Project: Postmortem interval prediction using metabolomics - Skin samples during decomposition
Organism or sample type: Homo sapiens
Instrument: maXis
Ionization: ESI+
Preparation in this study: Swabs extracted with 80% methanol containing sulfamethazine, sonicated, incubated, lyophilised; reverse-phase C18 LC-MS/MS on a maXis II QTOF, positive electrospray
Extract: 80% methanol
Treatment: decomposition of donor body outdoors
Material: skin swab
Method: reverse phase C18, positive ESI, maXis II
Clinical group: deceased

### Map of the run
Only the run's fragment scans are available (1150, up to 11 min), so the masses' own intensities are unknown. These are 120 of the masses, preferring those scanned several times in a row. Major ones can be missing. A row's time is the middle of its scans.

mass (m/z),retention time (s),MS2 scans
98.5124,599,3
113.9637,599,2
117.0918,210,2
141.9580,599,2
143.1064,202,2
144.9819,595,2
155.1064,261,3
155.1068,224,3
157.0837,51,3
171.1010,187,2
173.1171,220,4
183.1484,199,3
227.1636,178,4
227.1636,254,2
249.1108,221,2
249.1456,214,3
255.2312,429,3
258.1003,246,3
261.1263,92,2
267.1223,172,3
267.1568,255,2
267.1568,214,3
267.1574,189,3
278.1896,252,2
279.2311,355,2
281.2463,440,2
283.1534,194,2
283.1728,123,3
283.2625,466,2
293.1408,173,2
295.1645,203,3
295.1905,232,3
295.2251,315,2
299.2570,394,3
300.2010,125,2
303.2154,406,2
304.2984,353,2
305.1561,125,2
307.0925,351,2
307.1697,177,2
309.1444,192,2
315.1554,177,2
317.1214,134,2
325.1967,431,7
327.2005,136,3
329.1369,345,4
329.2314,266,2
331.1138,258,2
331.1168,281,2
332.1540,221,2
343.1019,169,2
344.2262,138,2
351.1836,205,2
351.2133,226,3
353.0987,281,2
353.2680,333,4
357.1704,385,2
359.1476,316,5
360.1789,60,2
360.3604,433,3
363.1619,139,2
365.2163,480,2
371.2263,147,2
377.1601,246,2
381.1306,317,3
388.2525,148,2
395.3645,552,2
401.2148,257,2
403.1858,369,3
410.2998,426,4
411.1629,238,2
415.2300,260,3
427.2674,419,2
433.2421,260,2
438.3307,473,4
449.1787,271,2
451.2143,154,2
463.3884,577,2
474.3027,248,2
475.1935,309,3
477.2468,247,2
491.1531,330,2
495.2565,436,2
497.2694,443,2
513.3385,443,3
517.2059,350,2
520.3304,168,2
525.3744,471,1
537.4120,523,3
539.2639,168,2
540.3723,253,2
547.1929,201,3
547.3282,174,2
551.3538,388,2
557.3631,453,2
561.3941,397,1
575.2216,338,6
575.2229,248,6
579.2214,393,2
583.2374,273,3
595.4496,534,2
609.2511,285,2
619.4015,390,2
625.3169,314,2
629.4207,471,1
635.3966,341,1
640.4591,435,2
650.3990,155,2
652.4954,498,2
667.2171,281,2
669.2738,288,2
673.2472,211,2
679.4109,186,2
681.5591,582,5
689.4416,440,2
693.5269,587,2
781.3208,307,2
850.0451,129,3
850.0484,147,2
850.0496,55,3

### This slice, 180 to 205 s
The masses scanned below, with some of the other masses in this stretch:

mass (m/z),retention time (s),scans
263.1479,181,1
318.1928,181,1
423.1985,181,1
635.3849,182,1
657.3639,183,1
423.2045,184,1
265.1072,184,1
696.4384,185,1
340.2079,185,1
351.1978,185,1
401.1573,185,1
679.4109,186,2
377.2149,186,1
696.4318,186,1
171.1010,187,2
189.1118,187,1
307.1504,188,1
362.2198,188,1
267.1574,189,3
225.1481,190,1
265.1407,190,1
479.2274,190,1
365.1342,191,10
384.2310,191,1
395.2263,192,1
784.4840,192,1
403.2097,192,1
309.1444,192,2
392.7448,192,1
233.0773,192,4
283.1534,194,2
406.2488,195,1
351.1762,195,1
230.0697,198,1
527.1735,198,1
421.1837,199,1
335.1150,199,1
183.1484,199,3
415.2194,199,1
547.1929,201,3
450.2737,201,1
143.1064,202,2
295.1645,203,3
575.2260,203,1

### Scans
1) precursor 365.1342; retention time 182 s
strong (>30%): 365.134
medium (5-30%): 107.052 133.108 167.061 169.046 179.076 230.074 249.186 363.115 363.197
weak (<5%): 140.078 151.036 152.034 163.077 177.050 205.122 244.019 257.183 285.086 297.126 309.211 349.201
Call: The ion is C20H22NaO5+. Another ion of the same compound would help confirm this.

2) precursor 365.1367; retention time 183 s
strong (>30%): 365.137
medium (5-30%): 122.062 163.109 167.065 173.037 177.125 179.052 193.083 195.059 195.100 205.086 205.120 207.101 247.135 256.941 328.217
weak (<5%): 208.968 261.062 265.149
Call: Ion formula probably C20H22NaO5+. Another ion of the same compound would help confirm this.

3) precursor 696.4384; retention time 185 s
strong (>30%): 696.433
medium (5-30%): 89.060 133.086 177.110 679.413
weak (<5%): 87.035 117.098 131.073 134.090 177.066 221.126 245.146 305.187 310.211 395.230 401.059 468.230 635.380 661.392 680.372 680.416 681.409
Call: Likely HO-PEG15-OH, OCCOCCOCCOCCOCCOCCOCCOCCOCCOCCOCCOCCOCCOCCOCCO (C30H62O16, [M+NH4]+).
Possible structures for C30H62O16 [M+NH4]+ (probability):
- HO-PEG15-OH, OCCOCCOCCOCCOCCOCCOCCOCCOCCOCCOCCOCCOCCOCCOCCO 0.83
- other 0.17
Peak assignments:
- 696.433 C30H66NO16+ precursor
- 679.413 C30H63O16+ (loss of NH3)
- 635.380 C28H59O15+ (piece *OCCOCCOCCOCCOCCOCCOCCOCCOCCOCCOCCOCCOCCOCCO)
- 133.086 C6H13O3+ (piece *CCOCCOCCO)
- 89.060 C4H9O2+ (piece *CCOCCO)

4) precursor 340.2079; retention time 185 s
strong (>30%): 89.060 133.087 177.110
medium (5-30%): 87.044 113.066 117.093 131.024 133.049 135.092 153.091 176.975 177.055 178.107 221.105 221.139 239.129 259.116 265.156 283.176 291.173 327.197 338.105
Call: Fragments with one fitting formula: 89.060 C4H9O2+, 87.044 C4H7O2+.

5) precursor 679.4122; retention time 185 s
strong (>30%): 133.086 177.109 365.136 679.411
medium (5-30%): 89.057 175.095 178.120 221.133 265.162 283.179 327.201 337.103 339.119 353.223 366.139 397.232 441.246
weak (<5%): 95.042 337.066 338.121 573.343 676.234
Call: Elutes with scan 3, and together they fit one molecule, C30H62O16, as [M+NH4]+ there and [M+H]+ here. That would make the ion C30H63O16+.

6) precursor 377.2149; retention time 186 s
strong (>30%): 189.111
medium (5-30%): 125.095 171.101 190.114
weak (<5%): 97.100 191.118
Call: The ion is C18H33O8+. Class: Fatty Acyls.
Peak assignments:
- 189.111 C9H17O4+
- 171.101 C9H15O3+
- 125.095 C8H13O+

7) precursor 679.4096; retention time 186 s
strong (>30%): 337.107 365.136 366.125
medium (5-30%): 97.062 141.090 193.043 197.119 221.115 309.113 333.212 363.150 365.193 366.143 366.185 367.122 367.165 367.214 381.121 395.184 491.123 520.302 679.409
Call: Elutes with scan 3, and together they fit one molecule, C30H62O16, as [M+NH4]+ there and [M+H]+ here. So this ion is probably C30H63O16+.

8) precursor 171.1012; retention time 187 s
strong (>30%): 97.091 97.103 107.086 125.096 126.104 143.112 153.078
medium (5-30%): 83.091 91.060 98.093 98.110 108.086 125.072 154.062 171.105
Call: Ion C9H15O3+, likely [M+H]+ of C9H14O3; structure open.

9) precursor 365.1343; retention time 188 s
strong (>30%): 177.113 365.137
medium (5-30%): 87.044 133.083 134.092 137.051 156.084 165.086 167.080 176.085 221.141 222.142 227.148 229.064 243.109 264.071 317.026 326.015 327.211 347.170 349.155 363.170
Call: Ion formula probably C20H22NaO5+. Another ion of the same compound would help confirm this.

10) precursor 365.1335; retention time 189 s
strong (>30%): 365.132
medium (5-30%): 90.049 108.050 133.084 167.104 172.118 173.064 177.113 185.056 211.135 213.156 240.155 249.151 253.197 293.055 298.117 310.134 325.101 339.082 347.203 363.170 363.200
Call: The ion is C20H22NaO5+. Another ion of the same compound would help confirm this.

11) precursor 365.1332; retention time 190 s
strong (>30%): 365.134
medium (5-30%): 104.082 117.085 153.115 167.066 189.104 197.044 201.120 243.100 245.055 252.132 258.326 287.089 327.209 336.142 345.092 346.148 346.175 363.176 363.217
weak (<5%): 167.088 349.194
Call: The ion is C20H22NaO5+. Another ion of the same compound would help confirm this.

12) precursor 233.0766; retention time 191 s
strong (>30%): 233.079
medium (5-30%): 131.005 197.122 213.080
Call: Ion formula probably C11H14NaO4+. Another ion of the same compound would help confirm this.

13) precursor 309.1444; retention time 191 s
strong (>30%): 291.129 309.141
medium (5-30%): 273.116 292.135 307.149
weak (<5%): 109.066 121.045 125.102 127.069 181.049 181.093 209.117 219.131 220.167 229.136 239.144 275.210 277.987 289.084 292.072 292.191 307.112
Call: Ion formula probably C15H21N2O5+. This scan alone may not settle the call.

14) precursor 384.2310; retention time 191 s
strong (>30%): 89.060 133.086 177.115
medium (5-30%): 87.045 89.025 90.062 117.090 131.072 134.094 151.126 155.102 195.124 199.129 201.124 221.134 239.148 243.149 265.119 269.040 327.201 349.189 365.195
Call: Fragments with one fitting formula: 89.060 C4H9O2+, 87.045 C4H7O2+.

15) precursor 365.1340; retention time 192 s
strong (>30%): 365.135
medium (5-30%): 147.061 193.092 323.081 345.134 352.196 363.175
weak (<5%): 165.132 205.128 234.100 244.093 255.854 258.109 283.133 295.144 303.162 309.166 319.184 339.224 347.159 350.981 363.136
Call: The ion is C20H22NaO5+. Another ion of the same compound would help confirm this.

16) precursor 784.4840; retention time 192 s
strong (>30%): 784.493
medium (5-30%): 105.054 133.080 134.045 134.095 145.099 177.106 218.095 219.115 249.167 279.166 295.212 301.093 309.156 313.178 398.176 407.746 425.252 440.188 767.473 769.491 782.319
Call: Fragments with one fitting formula: 105.054 C4H9O3+.

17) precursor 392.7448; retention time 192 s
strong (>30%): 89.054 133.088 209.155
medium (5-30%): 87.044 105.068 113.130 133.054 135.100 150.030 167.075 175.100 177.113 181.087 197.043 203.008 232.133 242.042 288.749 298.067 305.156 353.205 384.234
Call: Fragments with one fitting formula: 135.100 C6H15O3+, 87.044 C4H7O2+.

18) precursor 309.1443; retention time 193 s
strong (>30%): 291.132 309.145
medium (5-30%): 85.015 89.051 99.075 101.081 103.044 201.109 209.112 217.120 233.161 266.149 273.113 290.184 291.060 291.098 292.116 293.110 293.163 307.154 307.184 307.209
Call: Ion formula probably C15H21N2O5+. This scan alone may not settle the call.

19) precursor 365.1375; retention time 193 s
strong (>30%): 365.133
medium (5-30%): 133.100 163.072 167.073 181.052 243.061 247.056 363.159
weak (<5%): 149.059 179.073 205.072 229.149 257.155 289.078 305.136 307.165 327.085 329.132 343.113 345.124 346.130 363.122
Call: Ion formula probably C20H22NaO5+. Another ion of the same compound would help confirm this.

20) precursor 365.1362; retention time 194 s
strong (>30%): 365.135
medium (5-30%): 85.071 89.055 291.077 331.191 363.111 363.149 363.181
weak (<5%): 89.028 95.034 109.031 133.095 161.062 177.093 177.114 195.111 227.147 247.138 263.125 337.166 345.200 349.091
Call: The ion is C20H22NaO5+. Another ion of the same compound would help confirm this.

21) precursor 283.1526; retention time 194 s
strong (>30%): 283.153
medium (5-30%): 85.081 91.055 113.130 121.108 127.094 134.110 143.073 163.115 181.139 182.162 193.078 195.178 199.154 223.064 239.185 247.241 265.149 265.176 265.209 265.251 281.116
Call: Ion formula probably C15H23O5+. This scan alone may not settle the call. Some main peaks are unassigned, so the spectrum may be mixed.

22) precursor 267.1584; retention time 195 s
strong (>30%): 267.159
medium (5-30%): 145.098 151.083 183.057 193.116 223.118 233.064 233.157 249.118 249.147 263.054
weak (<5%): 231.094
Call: Ion formula probably C15H23O4+. This scan alone may not settle the call.

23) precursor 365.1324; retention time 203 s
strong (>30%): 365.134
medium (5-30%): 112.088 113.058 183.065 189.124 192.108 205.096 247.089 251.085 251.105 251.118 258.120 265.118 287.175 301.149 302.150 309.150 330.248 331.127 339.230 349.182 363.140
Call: Ion formula probably C20H22NaO5+. Another ion of the same compound would help confirm this.

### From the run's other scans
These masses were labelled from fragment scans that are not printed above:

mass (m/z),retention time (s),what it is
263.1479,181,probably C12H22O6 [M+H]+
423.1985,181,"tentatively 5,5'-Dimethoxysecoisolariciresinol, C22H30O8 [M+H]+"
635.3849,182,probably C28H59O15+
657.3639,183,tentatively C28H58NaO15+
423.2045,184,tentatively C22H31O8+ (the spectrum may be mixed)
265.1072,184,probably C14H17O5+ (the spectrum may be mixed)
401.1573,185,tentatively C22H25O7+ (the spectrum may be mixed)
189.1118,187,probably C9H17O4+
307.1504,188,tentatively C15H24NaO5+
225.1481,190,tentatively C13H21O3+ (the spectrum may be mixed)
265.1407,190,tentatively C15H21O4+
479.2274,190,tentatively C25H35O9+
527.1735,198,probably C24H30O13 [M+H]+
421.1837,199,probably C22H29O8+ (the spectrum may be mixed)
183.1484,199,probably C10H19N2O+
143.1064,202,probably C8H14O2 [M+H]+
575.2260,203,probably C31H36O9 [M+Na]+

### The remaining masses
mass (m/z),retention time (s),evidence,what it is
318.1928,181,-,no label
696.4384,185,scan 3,"likely HO-PEG15-OH, C30H62O16 [M+NH4]+, usually a lab contaminant"
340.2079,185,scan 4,no label
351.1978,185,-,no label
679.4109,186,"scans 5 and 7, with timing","probably [M+H]+ of the molecule that gives 696.4384 (likely HO-PEG15-OH), usually a lab contaminant"
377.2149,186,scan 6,C18H33O8+
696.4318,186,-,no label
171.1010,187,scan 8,probably C9H14O3 [M+H]+
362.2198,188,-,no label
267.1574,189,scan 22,tentatively C15H23O4+
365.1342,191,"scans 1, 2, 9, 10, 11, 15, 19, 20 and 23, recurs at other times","probably C20H22NaO5+ (perhaps background, or a peak's tail)"
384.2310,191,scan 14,no label
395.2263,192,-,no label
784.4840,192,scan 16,no label
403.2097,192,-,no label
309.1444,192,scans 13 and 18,tentatively C15H21N2O5+
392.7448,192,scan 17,no label
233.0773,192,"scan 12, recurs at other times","tentatively C11H14NaO4+ (perhaps background, or a peak's tail)"
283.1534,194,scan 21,tentatively C15H23O5+ (the spectrum may be mixed)
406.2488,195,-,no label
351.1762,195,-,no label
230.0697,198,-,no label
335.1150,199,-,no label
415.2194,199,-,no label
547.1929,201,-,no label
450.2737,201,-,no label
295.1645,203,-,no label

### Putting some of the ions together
- At 185 s, 2 masses probably come from one molecule, likely HO-PEG15-OH (C30H62O16), usually a lab contaminant: 696.4384 [M+NH4]+ and 679.4109 [M+H]+.